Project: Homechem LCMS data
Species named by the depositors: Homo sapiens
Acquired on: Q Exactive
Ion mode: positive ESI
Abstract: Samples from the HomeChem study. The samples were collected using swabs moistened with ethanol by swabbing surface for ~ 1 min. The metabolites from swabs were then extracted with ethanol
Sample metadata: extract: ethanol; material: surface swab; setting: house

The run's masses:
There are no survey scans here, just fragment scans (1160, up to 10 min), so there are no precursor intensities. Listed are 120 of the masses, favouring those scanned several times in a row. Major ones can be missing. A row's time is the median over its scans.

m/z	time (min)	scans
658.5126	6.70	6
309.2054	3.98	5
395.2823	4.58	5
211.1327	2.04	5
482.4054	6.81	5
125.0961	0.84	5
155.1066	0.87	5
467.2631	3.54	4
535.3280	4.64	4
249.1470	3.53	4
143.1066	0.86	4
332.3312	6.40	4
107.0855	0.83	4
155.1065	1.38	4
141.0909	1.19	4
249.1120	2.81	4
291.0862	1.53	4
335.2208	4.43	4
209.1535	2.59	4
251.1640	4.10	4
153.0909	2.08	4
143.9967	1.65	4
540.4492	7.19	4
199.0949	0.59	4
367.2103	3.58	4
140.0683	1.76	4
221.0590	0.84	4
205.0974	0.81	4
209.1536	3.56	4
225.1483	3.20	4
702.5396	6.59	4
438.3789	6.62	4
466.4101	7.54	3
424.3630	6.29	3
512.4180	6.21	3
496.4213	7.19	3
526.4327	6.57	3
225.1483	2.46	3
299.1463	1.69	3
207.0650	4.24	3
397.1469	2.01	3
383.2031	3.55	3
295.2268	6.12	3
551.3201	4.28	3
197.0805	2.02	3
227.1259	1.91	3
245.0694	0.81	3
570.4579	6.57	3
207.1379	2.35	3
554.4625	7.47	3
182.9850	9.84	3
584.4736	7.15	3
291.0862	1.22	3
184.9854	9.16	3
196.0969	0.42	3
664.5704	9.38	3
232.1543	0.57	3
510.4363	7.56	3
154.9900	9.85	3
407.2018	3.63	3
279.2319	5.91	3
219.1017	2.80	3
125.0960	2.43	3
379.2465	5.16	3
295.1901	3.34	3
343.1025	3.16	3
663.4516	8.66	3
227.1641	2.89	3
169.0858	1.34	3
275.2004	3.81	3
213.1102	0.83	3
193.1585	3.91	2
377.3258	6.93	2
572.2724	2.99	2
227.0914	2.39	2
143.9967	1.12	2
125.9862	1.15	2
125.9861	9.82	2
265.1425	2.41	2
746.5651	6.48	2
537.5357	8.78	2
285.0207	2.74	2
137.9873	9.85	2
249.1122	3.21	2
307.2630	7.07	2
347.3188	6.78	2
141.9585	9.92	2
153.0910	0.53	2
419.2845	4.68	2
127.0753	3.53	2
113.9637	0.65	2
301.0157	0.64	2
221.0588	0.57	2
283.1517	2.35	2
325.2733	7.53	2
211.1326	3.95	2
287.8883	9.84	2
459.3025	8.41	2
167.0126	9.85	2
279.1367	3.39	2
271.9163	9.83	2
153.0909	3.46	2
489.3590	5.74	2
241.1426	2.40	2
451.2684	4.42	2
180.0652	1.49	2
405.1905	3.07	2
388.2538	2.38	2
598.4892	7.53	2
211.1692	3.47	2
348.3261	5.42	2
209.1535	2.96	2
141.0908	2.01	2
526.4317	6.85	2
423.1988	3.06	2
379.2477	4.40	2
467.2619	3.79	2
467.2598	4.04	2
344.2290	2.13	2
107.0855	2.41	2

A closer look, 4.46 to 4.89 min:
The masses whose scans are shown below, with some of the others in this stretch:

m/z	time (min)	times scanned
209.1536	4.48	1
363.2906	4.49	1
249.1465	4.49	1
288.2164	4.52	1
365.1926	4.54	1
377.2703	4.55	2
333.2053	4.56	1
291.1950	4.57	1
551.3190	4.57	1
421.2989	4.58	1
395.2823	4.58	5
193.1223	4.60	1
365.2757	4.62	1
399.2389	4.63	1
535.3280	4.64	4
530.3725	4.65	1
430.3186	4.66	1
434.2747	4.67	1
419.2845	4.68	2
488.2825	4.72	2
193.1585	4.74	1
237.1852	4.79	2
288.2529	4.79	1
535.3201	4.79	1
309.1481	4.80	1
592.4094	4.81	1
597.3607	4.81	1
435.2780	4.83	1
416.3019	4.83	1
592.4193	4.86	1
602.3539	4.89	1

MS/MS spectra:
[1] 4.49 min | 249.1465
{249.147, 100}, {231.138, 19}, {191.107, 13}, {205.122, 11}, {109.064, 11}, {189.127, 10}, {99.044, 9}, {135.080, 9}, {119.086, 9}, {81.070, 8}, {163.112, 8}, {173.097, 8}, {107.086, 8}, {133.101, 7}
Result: Ion C13H22NaO3+, likely [M+Na]+ of C13H22O3; structure open. This ion alone may not settle the call. Confidence 0.83.
Annotated peaks:
81.070 C6H9+ (loss of C7H13NaO3)
99.044 C5H7O2+ (loss of C8H15NaO)
107.086 C8H11+ (loss of C5H11NaO3)
109.064 C7H9O+ (loss of C6H13NaO2)
119.086 C9H11+
133.101 C10H13+
135.080 C9H11O+
163.112 C11H15O+
189.127 C13H17O+
249.147 precursor

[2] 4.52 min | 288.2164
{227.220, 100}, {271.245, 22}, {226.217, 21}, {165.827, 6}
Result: Tentative composition C15H30NO4+. A better scan would help confirm this. Much of the strong signal is not assigned to this ion.

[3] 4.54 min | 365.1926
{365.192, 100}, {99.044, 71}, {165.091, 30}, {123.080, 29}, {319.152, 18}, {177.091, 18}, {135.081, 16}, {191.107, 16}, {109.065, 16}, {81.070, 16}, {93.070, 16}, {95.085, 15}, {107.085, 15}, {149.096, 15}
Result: Small ions: 149.096 C10H13O+, 135.081 C9H11O+, 123.080 C8H11O+, 109.065 C7H9O+, 107.085 C8H11+, 99.044 C5H7O2+, 95.085 C7H11+, 93.070 C7H9+, 81.070 C6H9+. Formula candidates: C18H30NaO6+ 0.18; C15H29N2O8+ 0.11.

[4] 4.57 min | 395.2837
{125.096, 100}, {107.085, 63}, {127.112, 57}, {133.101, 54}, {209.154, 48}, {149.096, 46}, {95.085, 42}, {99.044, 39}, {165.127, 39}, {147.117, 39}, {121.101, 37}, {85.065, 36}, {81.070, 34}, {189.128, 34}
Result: Small ions: 165.127 C11H17O+, 149.096 C10H13O+, 147.117 C11H15+, 133.101 C10H13+, 127.112 C8H15O+, 125.096 C8H13O+, 121.101 C9H13+, 107.085 C8H11+, 99.044 C5H7O2+, 95.085 C7H11+, 85.065 C5H9O+, 81.070 C6H9+.

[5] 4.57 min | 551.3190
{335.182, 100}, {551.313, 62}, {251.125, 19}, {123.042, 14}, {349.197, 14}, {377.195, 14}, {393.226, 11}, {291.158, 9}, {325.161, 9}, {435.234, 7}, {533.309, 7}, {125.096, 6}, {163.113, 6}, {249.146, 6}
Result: Small ions: 125.096 C8H13O+.

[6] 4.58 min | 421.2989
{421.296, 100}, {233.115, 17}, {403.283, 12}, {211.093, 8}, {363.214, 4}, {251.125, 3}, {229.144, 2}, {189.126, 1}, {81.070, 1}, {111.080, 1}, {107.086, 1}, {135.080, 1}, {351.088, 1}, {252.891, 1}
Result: Small ions: 135.080 C9H11O+, 111.080 C7H11O+, 107.086 C8H11+, 81.070 C6H9+.

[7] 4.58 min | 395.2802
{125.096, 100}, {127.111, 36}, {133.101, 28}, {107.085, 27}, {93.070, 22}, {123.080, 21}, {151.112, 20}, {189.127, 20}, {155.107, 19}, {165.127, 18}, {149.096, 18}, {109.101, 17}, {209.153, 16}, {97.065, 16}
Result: Formula candidates: C23H39O5+ 0.80; C24H35N4O+ 0.20. Under C23H39O5+: peaks explained: 209.153 C13H21O2+, 189.127 C13H17O+, 165.127 C11H17O+, 155.107 C9H15O2+, 151.112 C10H15O+, 149.096 C10H13O+, 133.101 C10H13+, 127.111 C8H15O+, 125.096 C8H13O+, 123.080 C8H11O+, 109.101 C8H13+, 107.085 C8H11+, 97.065 C6H9O+, 93.070 C7H9+. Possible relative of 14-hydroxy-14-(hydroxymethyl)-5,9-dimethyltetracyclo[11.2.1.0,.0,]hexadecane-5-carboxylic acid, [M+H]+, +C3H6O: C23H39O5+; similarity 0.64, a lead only.

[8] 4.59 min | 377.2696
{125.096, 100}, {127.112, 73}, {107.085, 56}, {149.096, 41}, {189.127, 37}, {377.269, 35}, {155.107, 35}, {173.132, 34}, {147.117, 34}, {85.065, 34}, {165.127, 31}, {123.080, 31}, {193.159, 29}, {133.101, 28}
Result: Formula candidates: C23H37O4+ 0.89. Under C23H37O4+: fragments: 193.159 C13H21O+, 189.127 C13H17O+, 173.132 C13H17+, 165.127 C11H17O+, 155.107 C9H15O2+, 149.096 C10H13O+, 147.117 C11H15+, 133.101 C10H13+, 127.112 C8H15O+, 125.096 C8H13O+, 123.080 C8H11O+, 107.085 C8H11+, 85.065 C5H9O+. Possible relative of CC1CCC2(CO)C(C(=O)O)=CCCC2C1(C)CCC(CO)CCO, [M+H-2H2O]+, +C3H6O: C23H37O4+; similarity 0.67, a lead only.

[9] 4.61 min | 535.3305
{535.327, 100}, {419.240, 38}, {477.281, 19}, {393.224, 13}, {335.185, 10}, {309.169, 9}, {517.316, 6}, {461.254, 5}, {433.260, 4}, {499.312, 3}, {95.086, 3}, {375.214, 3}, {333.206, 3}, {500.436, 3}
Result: Small ions: 95.086 C7H11+.

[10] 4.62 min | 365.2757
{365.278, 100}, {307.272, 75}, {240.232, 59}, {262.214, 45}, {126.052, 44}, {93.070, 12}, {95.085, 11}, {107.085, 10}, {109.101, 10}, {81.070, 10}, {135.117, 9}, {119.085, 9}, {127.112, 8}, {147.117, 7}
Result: Likely Lauramidopropyl betaine, CCCCCCCCCCCC(=O)NCCC[N+](C)(C)CC(=O)[O-] or a close isomer (C19H38N2O3, [M+Na]+). Confidence 0.81.
Annotated peaks:
81.070 C6H9+
93.070 C7H9+
95.085 C7H11+
107.085 C8H11+
109.101 C8H13+
119.085 C9H11+
126.052 C4H9NNaO2+
127.112 C8H15O+
135.117 C10H15+
147.117 C11H15+
240.232 C15H30NO+ (loss of C4H8NNaO2)
262.214 C15H29NNaO+ (loss of C4H9NO2)
307.272 C17H36N2NaO+ (loss of C2H2O2)
365.278 precursor

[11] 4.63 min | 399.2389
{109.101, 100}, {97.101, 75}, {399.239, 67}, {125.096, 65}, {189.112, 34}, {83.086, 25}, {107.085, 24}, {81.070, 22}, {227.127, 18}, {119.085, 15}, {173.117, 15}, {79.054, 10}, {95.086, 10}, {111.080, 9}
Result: Ion C21H35O7+, likely [M+H]+ of C21H34O7; structure open. Confidence 0.74.
Annotated peaks:
79.054 C6H7+
81.070 C6H9+
83.086 C6H11+
95.086 C7H11+
97.101 C7H13+
107.085 C8H11+
109.101 C8H13+
111.080 C7H11O+
119.085 C9H11+
125.096 C8H13O+
173.117 C9H17O3+
189.112 C9H17O4+
227.127 C12H19O4+ (loss of C9H16O3)
399.239 precursor

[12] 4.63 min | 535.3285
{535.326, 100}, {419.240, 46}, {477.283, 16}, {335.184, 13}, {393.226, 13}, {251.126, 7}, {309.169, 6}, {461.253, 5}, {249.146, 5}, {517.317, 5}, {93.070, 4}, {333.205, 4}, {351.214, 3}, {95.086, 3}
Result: Losses from the precursor: H2O to 517.317. Small ions: 95.086 C7H11+, 93.070 C7H9+.

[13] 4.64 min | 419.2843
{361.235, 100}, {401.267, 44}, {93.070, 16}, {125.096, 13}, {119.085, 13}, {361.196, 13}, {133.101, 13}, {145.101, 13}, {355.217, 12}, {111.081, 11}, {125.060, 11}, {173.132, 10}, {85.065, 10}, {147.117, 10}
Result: Small ions: 173.132 C13H17+, 147.117 C11H15+, 145.101 C11H13+, 133.101 C10H13+, 125.096 C8H13O+, 125.060 C7H9O2+, 119.085 C9H11+, 111.081 C7H11O+, 93.070 C7H9+, 85.065 C5H9O+.

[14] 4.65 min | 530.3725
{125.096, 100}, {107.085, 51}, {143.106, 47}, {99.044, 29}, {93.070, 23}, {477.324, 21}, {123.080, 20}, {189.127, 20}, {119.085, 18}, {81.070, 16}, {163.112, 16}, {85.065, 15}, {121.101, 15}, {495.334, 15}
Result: Losses from the precursor: H2O + NH3 to 495.334. Small ions: 163.112 C11H15O+, 143.106 C8H15O2+, 125.096 C8H13O+, 123.080 C8H11O+, 121.101 C9H13+, 119.085 C9H11+, 107.085 C8H11+, 99.044 C5H7O2+, 93.070 C7H9+, 85.065 C5H9O+, 81.070 C6H9+.

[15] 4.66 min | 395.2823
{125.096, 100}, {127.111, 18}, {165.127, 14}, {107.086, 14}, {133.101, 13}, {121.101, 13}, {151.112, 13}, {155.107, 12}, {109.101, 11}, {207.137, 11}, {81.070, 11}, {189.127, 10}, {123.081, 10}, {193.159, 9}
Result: Formula candidates: C20H43O5S+ 0.58. If right, neutral C20H42O5S, [M+H]+. Under C20H43O5S+: assigned product ions: 207.137 C13H19O2+, 193.159 C13H21O+, 189.127 C13H17O+, 165.127 C11H17O+, 155.107 C9H15O2+, 151.112 C10H15O+, 133.101 C10H13+, 127.111 C8H15O+, 125.096 C8H13O+, 123.081 C8H11O+, 121.101 C9H13+, 109.101 C8H13+, 107.086 C8H11+, 81.070 C6H9+.

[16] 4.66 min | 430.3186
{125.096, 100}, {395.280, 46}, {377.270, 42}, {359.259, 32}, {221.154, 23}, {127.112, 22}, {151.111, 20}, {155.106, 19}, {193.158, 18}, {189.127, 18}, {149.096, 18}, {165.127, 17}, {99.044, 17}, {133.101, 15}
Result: Ion C23H44NO6+, likely [M+NH4]+ of C23H40O6; structure open. Confidence 0.90.
Annotated peaks:
99.044 C5H7O2+
125.096 C8H13O+
127.112 C8H15O+
133.101 C10H13+
149.096 C10H13O+
151.111 C10H15O+
155.106 C9H15O2+
165.127 C11H17O+
189.127 C13H17O+
193.158 C13H21O+
221.154 C14H21O2+
359.259 C23H35O3+
377.270 C23H37O4+ (loss of 2 H2O + NH3)
395.280 C23H39O5+ (loss of H2O + NH3)

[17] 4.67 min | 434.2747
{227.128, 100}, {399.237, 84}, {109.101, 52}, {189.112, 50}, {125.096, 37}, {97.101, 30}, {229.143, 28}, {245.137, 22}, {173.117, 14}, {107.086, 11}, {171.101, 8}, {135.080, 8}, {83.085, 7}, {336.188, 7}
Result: Ion C21H40NO8+, likely [M+NH4]+ of C21H36O8; structure open. Confidence 0.97.
Annotated peaks:
83.085 C6H11+
97.101 C7H13+
107.086 C8H11+
109.101 C8H13+
125.096 C8H13O+
135.080 C9H11O+
171.101 C9H15O3+
173.117 C9H17O3+
189.112 C9H17O4+
227.128 C12H19O4+
229.143 C12H21O4+
245.137 C12H21O5+ (loss of C9H19NO3)
399.237 C21H35O7+ (loss of H2O + NH3)

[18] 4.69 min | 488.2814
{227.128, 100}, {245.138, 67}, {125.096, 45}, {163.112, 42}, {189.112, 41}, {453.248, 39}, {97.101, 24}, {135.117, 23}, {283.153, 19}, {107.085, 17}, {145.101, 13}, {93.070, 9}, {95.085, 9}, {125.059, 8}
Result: Small ions: 163.112 C11H15O+, 145.101 C11H13+, 135.117 C10H15+, 125.096 C8H13O+, 125.059 C7H9O2+, 107.085 C8H11+, 97.101 C7H13+, 95.085 C7H11+, 93.070 C7H9+.

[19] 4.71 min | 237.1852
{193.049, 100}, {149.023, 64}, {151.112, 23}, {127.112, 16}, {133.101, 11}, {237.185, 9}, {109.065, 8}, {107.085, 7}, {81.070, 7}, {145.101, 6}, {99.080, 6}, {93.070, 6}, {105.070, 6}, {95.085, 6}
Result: Ion C15H25O2+, likely [M+H]+ of C15H24O2; structure open. Much of the strong signal is not assigned to this ion.

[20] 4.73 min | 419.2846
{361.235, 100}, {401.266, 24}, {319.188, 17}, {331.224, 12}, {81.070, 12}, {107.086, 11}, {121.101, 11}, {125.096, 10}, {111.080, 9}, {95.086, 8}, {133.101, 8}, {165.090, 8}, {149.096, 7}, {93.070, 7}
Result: Small ions: 149.096 C10H13O+, 133.101 C10H13+, 125.096 C8H13O+, 121.101 C9H13+, 111.080 C7H11O+, 107.086 C8H11+, 95.086 C7H11+, 93.070 C7H9+, 81.070 C6H9+.

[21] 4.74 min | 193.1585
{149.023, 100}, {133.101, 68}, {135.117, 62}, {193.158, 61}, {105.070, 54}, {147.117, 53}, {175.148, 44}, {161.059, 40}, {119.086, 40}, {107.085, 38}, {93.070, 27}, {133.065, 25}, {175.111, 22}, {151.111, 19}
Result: The ion is C13H21O+. Confidence 1.00.
Annotated peaks:
93.070 C7H9+ (loss of C6H12O)
105.070 C8H9+ (loss of C5H12O)
107.085 C8H11+ (loss of C5H10O)
119.086 C9H11+ (loss of C4H10O)
133.101 C10H13+ (loss of C3H8O)
135.117 C10H15+ (loss of C3H6O)
147.117 C11H15+ (loss of C2H6O)
151.111 C10H15O+ (loss of C3H6)
175.148 C13H19+ (loss of H2O)
193.158 precursor

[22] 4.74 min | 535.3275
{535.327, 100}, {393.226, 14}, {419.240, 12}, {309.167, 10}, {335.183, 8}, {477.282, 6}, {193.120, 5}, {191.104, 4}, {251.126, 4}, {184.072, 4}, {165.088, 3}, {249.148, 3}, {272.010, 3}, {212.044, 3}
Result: Tentative composition C30H47O8+. A better scan would help confirm this.

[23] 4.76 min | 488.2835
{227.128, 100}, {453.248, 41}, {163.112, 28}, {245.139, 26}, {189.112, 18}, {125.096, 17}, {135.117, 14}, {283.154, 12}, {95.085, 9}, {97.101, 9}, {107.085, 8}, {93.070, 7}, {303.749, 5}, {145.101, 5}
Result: Small ions: 163.112 C11H15O+, 135.117 C10H15+, 125.096 C8H13O+, 107.085 C8H11+, 97.101 C7H13+, 95.085 C7H11+, 93.070 C7H9+. Formula candidates: C24H42NO9+ 0.21.

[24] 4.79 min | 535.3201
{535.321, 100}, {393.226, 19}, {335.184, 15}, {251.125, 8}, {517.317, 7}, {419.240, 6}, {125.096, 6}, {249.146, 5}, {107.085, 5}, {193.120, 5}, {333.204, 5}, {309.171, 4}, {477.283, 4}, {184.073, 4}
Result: Small ions: 125.096 C8H13O+, 107.085 C8H11+.

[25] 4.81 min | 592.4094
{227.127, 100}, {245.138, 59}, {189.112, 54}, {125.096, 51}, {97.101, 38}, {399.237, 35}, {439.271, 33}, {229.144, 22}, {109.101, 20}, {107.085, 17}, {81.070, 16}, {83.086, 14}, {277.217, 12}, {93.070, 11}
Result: Small ions: 125.096 C8H13O+, 109.101 C8H13+, 107.085 C8H11+, 97.101 C7H13+, 93.070 C7H9+, 83.086 C6H11+, 81.070 C6H9+.

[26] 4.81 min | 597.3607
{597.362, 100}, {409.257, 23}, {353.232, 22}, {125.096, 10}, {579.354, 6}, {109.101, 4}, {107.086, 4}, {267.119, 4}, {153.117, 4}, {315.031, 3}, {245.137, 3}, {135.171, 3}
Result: Ion C30H54NaO10+, likely [M+Na]+ of C30H54O10; structure open. Confidence 0.83.
Annotated peaks:
107.086 C8H11+
109.101 C8H13+
125.096 C8H13O+
245.137 C10H22NaO5+
267.119 C12H20NaO5+
315.031 C10H12NaO10+
353.232 C20H33O5+
597.362 precursor

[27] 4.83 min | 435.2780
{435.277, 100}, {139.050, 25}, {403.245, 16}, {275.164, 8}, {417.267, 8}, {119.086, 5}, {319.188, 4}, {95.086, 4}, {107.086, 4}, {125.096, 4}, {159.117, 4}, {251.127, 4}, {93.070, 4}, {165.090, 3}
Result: Tentative composition C21H40NO8+. The selected precursor is its M+1 isotope peak.

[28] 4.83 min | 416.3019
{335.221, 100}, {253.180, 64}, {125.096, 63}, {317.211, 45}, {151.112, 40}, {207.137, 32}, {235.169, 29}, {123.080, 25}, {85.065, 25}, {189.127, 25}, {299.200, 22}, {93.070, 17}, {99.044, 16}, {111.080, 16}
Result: Small ions: 151.112 C10H15O+, 125.096 C8H13O+, 123.080 C8H11O+, 111.080 C7H11O+, 99.044 C5H7O2+, 93.070 C7H9+, 85.065 C5H9O+. Formula candidates: C22H42NO6+ 0.33.

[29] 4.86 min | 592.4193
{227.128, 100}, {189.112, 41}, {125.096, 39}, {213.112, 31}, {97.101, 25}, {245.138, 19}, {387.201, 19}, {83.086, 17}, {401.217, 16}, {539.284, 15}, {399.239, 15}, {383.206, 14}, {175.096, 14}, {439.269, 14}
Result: Small ions: 125.096 C8H13O+, 97.101 C7H13+, 83.086 C6H11+. Formula candidates: C34H58NO7+ 0.25.

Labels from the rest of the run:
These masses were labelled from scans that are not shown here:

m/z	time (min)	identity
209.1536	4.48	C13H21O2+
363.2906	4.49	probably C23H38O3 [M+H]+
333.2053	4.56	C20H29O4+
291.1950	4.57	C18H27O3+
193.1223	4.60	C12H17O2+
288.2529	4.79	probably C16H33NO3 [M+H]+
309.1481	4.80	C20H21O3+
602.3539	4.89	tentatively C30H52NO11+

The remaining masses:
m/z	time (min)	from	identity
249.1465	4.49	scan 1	probably C13H22O3 [M+Na]+
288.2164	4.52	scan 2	tentatively C15H30NO4+ (the spectrum may be mixed)
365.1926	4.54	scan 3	unknown
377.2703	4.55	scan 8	unknown
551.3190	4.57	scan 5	unknown
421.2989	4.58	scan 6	unknown
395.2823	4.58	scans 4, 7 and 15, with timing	probably [M+H-H2O]+ of the molecule that gives 430.3186 (C23H40O6)
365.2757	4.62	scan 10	likely Lauramidopropyl betaine or an isomer, C19H38N2O3 [M+Na]+, usually a lab contaminant
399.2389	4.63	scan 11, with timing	probably [M+H-H2O]+ of the molecule that gives 434.2747 (C21H36O8)
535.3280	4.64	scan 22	tentatively C30H47O8+
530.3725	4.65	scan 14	unknown
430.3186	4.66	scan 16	probably C23H40O6 [M+NH4]+
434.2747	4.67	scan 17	probably C21H36O8 [M+NH4]+
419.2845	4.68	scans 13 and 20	unknown
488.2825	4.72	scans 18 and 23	unknown
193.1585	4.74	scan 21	C13H21O+
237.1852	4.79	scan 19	probably C15H24O2 [M+H]+ (the spectrum may be mixed)
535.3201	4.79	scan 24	unknown
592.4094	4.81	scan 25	unknown
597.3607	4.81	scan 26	probably C30H54O10 [M+Na]+
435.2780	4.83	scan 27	perhaps an isotope peak of C21H40NO8+
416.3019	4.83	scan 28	unknown
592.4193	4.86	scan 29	unknown

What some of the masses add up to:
- At 4.66 min, 2 masses probably come from one molecule, C23H40O6: 430.3186 [M+NH4]+ and 395.2823 [M+H-H2O]+.
- At 4.67 min, 2 masses probably come from one molecule, C21H36O8: 434.2747 [M+NH4]+ and 399.2389 [M+H-H2O]+.